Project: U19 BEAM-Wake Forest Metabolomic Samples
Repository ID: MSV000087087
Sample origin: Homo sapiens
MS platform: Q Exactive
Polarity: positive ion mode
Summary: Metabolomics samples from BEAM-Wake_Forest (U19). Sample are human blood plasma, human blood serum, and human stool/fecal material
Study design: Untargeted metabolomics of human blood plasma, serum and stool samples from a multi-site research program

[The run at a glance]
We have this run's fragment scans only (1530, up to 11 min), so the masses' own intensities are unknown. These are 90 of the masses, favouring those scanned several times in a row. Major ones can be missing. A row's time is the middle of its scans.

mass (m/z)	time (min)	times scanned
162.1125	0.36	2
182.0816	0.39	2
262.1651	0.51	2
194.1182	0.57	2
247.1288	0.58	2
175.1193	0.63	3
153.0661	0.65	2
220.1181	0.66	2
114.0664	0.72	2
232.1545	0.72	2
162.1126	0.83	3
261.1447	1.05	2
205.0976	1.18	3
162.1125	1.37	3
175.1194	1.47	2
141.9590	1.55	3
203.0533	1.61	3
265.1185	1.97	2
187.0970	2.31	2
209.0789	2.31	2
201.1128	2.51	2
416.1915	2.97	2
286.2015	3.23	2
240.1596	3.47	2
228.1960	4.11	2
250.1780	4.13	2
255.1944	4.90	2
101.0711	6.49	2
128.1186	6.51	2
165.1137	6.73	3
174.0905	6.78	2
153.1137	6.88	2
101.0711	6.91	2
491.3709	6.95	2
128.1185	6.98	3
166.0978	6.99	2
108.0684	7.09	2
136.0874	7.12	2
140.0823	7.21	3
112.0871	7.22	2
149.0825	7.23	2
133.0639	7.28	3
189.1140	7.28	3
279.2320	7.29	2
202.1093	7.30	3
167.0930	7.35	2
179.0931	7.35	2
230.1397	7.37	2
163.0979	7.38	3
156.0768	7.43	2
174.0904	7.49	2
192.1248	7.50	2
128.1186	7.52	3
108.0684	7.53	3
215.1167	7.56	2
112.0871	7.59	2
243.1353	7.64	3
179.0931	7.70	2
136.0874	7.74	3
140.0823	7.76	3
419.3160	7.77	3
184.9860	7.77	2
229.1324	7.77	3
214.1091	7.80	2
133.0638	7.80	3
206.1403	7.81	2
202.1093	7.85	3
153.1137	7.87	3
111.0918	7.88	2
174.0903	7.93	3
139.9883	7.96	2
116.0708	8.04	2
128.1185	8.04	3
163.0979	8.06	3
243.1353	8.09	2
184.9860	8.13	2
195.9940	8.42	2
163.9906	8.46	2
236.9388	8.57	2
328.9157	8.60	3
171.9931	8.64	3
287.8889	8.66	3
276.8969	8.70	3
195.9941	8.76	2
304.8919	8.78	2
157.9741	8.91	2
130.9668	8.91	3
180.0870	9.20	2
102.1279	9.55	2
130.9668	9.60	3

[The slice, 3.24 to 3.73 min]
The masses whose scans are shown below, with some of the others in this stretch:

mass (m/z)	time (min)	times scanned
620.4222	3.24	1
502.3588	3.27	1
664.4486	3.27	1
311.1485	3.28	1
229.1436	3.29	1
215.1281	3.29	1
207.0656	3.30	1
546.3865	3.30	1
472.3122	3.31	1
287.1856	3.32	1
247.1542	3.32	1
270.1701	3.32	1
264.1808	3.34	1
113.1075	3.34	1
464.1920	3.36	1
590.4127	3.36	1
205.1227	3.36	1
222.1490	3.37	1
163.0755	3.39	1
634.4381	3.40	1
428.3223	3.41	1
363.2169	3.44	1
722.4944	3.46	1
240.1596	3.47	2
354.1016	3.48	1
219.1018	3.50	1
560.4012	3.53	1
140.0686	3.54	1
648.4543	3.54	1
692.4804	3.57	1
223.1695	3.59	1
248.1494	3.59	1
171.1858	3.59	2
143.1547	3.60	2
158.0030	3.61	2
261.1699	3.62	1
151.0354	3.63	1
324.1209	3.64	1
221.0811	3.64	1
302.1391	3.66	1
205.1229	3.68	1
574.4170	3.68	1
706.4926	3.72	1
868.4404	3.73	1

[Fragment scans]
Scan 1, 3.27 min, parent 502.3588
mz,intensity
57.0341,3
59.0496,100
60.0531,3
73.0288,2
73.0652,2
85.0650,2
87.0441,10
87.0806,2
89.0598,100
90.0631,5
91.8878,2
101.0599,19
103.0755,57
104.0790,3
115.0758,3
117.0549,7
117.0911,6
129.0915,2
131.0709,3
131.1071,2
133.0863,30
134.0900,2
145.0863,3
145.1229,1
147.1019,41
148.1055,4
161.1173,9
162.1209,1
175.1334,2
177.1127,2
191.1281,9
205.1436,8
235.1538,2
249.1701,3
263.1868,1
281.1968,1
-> Ion C23H52NO10+, likely [M+NH4]+ of C23H48O10; structure open. Estimated probability 0.97. Likely class: Organooxygen compounds.
Annotated peaks:
  205.1436: C10H21O4+
  191.1281: C9H19O4+
  161.1173: C8H17O3+
  147.1019: C7H15O3+
  133.0863: C6H13O3+
  117.0911: C6H13O2+
  117.0549: C5H9O3+
  103.0755: C5H11O2+
  101.0599: C5H9O2+
  89.0598: C4H9O2+
  87.0441: C4H7O2+
  59.0496: C3H7O+
Chance of each structure for C23H48O10 [M+NH4]+:
  CCCCOCCOCCOCCOCCOCCOCCOCCOCCOCCOC, p=0.20
  not listed, p=0.80

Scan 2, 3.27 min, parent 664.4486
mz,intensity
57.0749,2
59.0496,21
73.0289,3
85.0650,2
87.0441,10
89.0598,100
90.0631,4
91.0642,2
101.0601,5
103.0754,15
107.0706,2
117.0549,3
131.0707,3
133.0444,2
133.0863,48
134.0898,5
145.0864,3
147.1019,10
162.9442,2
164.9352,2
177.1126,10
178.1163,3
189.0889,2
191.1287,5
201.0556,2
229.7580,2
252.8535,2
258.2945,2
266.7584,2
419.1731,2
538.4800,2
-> Ion C30H66NO14+, likely [M+NH4]+ of C30H62O14; structure open. Estimated probability 0.96. Likely class: Organooxygen compounds.
Annotated peaks:
  191.1287: C9H19O4+
  177.1126: C8H17O4+
  147.1019: C7H15O3+
  133.0863: C6H13O3+
  103.0754: C5H11O2+
  101.0601: C5H9O2+
  89.0598: C4H9O2+
  87.0441: C4H7O2+
  59.0496: C3H7O+

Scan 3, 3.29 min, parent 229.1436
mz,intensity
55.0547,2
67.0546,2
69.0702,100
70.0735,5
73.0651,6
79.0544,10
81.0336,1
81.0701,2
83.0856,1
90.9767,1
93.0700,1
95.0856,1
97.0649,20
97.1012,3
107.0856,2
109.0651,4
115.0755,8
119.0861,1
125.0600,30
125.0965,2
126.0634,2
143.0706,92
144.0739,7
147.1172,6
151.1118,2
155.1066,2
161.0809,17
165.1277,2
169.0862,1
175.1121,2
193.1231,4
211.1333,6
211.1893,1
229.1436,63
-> Composition C12H21O4+; not identified further. Estimated probability 1.00.
Annotated peaks:
  229.1436: C12H21O4+ (precursor)
  211.1333: C12H19O3+ (H2O lost)
  193.1231: C12H17O2+ (2 H2O lost)
  161.0809: C7H13O4+ (C5H8 lost)
  147.1172: C11H15+
  143.0706: C7H11O3+ (C5H10O lost)
  125.0600: C7H9O2+ (C5H12O2 lost)
  115.0755: C6H11O2+ (C6H10O2 lost)
  97.0649: C6H9O+ (C6H12O3 lost)
  79.0544: C6H7+ (C6H14O4 lost)
  73.0651: C4H9O+ (C8H12O3 lost)
  69.0702: C5H9+ (C7H12O4 lost)

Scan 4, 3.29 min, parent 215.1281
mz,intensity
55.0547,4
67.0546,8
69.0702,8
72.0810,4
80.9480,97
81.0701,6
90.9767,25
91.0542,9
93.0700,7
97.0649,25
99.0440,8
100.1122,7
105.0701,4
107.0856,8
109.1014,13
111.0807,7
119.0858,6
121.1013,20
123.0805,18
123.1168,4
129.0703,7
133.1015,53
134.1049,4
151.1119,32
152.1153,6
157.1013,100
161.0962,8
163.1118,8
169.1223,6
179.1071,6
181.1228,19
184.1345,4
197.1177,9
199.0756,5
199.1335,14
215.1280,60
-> Best ion formula, uncertain: C11H19O4+.

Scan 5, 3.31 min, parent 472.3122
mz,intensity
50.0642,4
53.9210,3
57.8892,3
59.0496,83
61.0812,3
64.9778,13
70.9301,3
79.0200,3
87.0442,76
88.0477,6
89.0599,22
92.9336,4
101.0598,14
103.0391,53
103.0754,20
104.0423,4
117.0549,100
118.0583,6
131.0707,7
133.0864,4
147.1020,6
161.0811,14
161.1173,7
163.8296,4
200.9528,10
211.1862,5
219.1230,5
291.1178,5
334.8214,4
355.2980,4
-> Ion C21H46NO10+, likely [M+NH4]+ of C21H42O10; structure open. Estimated probability 0.98. Likely class: Carboxylic acids and derivatives.
Annotated peaks:
  219.1230: C10H19O5+
  161.1173: C8H17O3+
  161.0811: C7H13O4+
  147.1020: C7H15O3+
  133.0864: C6H13O3+
  131.0707: C6H11O3+
  117.0549: C5H9O3+
  103.0754: C5H11O2+
  103.0391: C4H7O3+
  101.0598: C5H9O2+
  89.0599: C4H9O2+
  87.0442: C4H7O2+
  59.0496: C3H7O+
Chance of each structure:
  CCCCOCCOCCOCCOCCOCCOCCOCCOCC(=O)OC as [M+NH4]+, p=0.24
  COCCOCCOCCOCCOCCOCCOCCOCC(=O)OC(C)(C)C as [M+NH4]+, p=0.13
  COCCOCCOCCOCCOCCOCCOCCOCCOCCOCCN as [M+H]+, p=0.06
  not listed, p=0.57

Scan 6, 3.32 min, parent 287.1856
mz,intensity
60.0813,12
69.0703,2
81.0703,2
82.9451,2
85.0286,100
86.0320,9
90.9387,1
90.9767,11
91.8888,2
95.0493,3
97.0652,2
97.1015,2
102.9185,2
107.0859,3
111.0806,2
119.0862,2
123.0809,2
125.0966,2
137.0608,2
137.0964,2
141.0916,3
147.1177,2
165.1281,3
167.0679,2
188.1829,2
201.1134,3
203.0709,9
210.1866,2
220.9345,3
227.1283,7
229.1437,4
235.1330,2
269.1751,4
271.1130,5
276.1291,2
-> Ion C15H27O5+, likely [M+H]+ of C15H26O5; structure open. This scan alone may not settle the call. Estimated probability 0.76.
Annotated peaks:
  229.1437: C12H21O4+ (C3H6O lost)
  227.1283: C12H19O4+ (C3H8O lost)
  85.0286: C4H5O2+

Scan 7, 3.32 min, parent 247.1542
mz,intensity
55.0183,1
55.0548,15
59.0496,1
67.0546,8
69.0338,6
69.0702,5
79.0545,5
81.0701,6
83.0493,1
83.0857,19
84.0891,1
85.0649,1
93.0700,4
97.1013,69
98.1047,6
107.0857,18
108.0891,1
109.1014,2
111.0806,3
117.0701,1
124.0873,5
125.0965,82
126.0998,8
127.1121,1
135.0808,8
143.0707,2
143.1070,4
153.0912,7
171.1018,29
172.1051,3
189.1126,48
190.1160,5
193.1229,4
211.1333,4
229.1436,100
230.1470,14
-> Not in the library, but it fragments like Azelaic acid (O=C(O)CCCCCCCC(=O)O) offset by +58.0419 = +C3H6O. 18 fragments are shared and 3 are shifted. So [M+H]+ of C12H22O5. Treat the relationship as a lead only.
Annotated peaks:
  229.1436: C12H21O4+ (H2O lost)
  211.1333: C12H19O3+ (2 H2O lost)
  193.1229: C12H17O2+ (3 H2O lost)
  171.1018: C9H15O3+ (C3H8O2 lost)
  153.0912: C9H13O2+
  143.1070: C8H15O2+ (C4H8O3 lost)
  135.0808: C9H11O+
  127.1121: C8H15O+ (C4H8O4 lost)
  125.0965: C8H13O+ (C4H10O4 lost)
  109.1014: C8H13+ (C4H10O5 lost)
  107.0857: C8H11+
  97.1013: C7H13+ (C5H10O5 lost)
  93.0700: C7H9+
  85.0649: C5H9O+ (C7H14O4 lost)
  83.0857: C6H11+ (C6H12O5 lost)
  83.0493: C5H7O+ (C7H16O4 lost)
  81.0701: C6H9+ (C6H14O5 lost)
  79.0545: C6H7+
  69.0702: C5H9+ (C7H14O5 lost)
  67.0546: C5H7+ (C7H16O5 lost)
  55.0548: C4H7+ (C8H16O5 lost)
  55.0183: C3H3O+ (C9H20O4 lost)

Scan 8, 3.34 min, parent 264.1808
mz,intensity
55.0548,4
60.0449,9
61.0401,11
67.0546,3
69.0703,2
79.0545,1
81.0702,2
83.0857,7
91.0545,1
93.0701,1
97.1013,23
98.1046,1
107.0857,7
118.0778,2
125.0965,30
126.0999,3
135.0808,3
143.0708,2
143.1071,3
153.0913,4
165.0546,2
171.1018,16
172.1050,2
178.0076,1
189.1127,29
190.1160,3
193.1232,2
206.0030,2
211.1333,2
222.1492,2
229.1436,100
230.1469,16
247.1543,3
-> Appears at about the same time as scan 7, and the two masses fit one molecule, C12H22O5, as [M+H]+ there and [M+NH4]+ here. The ion is then C12H26NO5+.
Annotated peaks:
  229.1436: C12H21O4+ (H2O + NH3 lost)
  189.1127: C9H17O4+ (C3H9NO lost)
  171.1018: C9H15O3+
  125.0965: C8H13O+
  107.0857: C8H11+
  97.1013: C7H13+ (C5H13NO5 lost)
  83.0857: C6H11+ (C6H15NO5 lost)

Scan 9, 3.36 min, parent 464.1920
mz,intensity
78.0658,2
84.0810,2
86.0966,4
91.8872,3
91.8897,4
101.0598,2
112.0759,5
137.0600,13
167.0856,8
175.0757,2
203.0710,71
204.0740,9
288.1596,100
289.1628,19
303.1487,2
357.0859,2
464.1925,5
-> Ion C23H30NO9+, likely [M+H]+ of C23H29NO9; structure open. Estimated probability 0.97. Likely class: Organooxygen compounds.
Annotated peaks:
  464.1925: C23H30NO9+ (precursor)
  288.1596: C17H22NO3+ (C6H8O6 lost)
  203.0710: C12H11O3+
  167.0856: C13H11+
  137.0600: C8H9O2+
  112.0759: C6H10NO+
  86.0966: C5H12N+
Chance of each structure for C23H29NO9 [M+H]+:
  COc1cc(C=CC=CC(=O)N2CCCCC2)ccc1OC1OC(C(=O)O)C(O)C(O)C1O (in silico), p=0.21
  COc1ccc(C=CC=CC(=O)N2CCCCC2)cc1OC1OC(C(=O)O)C(O)C(O)C1O (in silico), p=0.03
  not listed, p=0.76

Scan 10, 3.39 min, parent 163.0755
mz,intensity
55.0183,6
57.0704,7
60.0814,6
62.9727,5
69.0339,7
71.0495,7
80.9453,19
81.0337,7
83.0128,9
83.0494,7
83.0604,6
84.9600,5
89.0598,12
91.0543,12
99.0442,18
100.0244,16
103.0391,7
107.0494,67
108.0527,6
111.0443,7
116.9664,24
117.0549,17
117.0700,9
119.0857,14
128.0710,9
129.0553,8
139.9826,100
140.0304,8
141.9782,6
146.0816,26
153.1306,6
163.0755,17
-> Best ion formula, uncertain: C10H11O2+. Possibly formed in the source. Much of the strong signal is not assigned to this ion.

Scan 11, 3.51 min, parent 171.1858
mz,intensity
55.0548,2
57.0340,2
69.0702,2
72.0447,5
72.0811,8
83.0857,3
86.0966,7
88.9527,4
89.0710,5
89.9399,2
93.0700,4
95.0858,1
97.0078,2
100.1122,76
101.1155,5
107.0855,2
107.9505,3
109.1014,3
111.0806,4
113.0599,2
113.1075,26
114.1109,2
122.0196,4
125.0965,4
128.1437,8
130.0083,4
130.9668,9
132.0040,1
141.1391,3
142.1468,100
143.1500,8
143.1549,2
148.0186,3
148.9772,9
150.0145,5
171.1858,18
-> Ion C10H23N2+, likely [M+H]+ of C10H22N2; structure open. Estimated probability 0.88.
Annotated peaks:
  171.1858: C10H23N2+ (precursor)
  128.1437: C8H18N+ (C2H5N lost)
  113.1075: C6H13N2+ (C4H10 lost)
  100.1122: C6H14N+ (C4H9N lost)
  86.0966: C5H12N+ (C5H11N lost)
  72.0811: C4H10N+ (C6H13N lost)
Chance of each structure for C10H22N2 [M+H]+:
  N,N,N',N'-tetraethylethene-1,2-diamine, CCN(C=CN(CC)CC)CC, p=0.17
  not listed, p=0.83

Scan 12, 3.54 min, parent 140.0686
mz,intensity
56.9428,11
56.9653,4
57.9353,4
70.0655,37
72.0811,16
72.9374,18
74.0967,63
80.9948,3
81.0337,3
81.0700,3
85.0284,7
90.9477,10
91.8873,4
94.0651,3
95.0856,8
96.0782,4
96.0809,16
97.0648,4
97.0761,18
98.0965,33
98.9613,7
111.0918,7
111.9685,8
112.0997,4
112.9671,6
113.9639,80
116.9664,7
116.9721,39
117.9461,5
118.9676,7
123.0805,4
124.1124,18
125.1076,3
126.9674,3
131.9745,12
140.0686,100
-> Low-mass fragments fit 85.0284 C4H5O2+, 72.0811 C4H10N+, 70.0655 C4H8N+. Often a marker: 70.0655 (proline immonium); isomers are possible.

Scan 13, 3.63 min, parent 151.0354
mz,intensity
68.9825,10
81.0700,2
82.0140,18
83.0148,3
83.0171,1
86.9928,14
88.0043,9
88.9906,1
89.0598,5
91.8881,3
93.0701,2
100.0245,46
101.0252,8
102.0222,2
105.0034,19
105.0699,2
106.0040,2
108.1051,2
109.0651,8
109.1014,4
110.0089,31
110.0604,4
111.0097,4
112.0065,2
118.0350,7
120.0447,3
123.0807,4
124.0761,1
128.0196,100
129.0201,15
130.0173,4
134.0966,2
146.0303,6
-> Likely magnesium adduct ion: MgC5H7N2O2+. Estimated probability 0.79.

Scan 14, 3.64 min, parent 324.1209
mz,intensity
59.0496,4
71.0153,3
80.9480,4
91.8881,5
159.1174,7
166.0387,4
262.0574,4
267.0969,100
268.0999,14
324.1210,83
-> Composition C17H19NNaO4+; not identified further. Another ion of the same compound would help confirm this.

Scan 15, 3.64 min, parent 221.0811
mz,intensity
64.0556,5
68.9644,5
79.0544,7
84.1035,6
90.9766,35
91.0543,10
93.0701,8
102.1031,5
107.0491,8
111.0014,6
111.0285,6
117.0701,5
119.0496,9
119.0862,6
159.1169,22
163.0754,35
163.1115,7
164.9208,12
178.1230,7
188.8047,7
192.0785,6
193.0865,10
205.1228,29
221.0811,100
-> Best ion formula, uncertain: C12H13O4+.

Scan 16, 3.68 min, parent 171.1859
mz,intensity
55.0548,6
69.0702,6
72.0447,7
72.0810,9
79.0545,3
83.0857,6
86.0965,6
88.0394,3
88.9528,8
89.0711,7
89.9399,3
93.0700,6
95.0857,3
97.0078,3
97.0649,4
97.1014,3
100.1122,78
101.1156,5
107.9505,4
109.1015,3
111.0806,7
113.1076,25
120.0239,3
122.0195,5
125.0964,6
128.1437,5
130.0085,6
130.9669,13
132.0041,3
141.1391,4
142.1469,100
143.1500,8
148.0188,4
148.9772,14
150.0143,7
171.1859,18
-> Ion C10H23N2+, likely [M+H]+ of C10H22N2; structure open. Estimated probability 0.87.
Annotated peaks:
  171.1859: C10H23N2+ (precursor)
  128.1437: C8H18N+ (C2H5N lost)
  113.1076: C6H13N2+ (C4H10 lost)
  100.1122: C6H14N+ (C4H9N lost)
  93.0700: C7H9+
  86.0965: C5H12N+ (C5H11N lost)
  83.0857: C6H11+ (C4H12N2 lost)
  72.0810: C4H10N+ (C6H13N lost)
  69.0702: C5H9+ (C5H14N2 lost)
  55.0548: C4H7+ (C6H16N2 lost)
Chance of each structure for C10H22N2 [M+H]+:
  N,N,N',N'-tetraethylethene-1,2-diamine, CCN(C=CN(CC)CC)CC, p=0.17
  not listed, p=0.83

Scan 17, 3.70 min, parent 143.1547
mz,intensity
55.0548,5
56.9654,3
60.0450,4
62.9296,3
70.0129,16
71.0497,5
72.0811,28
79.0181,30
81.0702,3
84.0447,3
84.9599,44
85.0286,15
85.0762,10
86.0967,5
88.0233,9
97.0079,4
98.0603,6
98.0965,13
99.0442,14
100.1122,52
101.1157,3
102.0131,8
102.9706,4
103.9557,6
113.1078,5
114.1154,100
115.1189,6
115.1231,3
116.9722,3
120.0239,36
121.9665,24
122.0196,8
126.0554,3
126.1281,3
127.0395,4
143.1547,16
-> Ion C8H19N2+, likely [M+H]+ of C8H18N2; structure open. Estimated probability 0.84.
Annotated peaks:
  143.1547: C8H19N2+ (precursor)
  113.1078: C6H13N2+ (C2H6 lost)
  100.1122: C6H14N+ (C2H5N lost)
  98.0965: C6H12N+ (C2H7N lost)
  86.0967: C5H12N+ (C3H7N lost)
  85.0762: C4H9N2+ (C4H10 lost)
  72.0811: C4H10N+ (C4H9N lost)
  55.0548: C4H7+ (C4H12N2 lost)

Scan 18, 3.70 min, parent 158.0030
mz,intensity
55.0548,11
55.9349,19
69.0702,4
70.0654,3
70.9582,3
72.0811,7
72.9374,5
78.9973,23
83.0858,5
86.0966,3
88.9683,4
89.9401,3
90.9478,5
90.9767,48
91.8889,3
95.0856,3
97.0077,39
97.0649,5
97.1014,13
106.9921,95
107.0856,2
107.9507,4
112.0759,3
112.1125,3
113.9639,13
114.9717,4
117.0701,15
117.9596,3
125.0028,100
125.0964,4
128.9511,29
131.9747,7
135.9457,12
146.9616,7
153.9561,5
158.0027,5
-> Unassigned.

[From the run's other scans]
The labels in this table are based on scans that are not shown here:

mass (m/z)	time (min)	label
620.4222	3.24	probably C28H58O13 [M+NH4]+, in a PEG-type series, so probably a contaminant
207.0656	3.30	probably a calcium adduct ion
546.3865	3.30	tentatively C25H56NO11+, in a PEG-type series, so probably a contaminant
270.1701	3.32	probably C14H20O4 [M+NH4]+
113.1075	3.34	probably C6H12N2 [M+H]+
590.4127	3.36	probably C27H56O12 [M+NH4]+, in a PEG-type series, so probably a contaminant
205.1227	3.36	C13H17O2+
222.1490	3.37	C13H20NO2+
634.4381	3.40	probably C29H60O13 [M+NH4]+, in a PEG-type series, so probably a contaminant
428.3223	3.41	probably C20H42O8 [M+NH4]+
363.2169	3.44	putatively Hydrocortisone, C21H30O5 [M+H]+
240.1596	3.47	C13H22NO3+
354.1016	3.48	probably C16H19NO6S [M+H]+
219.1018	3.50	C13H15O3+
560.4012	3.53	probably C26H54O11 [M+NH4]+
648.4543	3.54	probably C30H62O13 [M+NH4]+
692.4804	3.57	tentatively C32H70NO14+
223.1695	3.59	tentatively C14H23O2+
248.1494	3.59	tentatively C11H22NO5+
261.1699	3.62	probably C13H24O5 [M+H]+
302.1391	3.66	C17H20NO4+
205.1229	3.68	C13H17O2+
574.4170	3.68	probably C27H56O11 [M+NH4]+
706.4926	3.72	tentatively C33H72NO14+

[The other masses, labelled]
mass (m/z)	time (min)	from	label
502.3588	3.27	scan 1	probably C23H48O10 [M+NH4]+, in a PEG-type series, so probably a contaminant
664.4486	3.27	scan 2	probably C30H62O14 [M+NH4]+, in a PEG-type series, so probably a contaminant
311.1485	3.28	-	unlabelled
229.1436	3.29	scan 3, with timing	probably [M+H-H2O]+ of the molecule that gives 247.1542 (C12H22O5)
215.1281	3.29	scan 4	tentatively C11H19O4+
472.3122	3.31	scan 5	probably C21H42O10 [M+NH4]+
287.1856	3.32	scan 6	probably C15H26O5 [M+H]+
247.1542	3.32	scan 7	probably C12H22O5 [M+H]+
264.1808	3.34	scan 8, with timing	probably [M+NH4]+ of the molecule that gives 247.1542 (C12H22O5)
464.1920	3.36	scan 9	probably C23H29NO9 [M+H]+
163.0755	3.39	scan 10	tentatively C10H11O2+ (the spectrum may be mixed)
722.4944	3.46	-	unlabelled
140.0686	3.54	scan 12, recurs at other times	unlabelled (perhaps background, or a peak's tail)
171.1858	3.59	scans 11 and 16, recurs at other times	probably C10H22N2 [M+H]+ (perhaps background, or a peak's tail)
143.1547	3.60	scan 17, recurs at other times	probably C8H18N2 [M+H]+ (perhaps background, or a peak's tail)
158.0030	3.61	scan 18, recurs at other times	unlabelled (perhaps background, or a peak's tail)
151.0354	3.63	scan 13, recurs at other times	probably a magnesium adduct ion (perhaps background, or a peak's tail)
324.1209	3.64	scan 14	probably C17H19NNaO4+
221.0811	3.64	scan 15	tentatively C12H13O4+
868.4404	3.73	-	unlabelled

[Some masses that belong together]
- At 3.32 min, 3 masses probably come from one molecule, C12H22O5: 247.1542 [M+H]+, 264.1808 [M+NH4]+ and 229.1436 [M+H-H2O]+.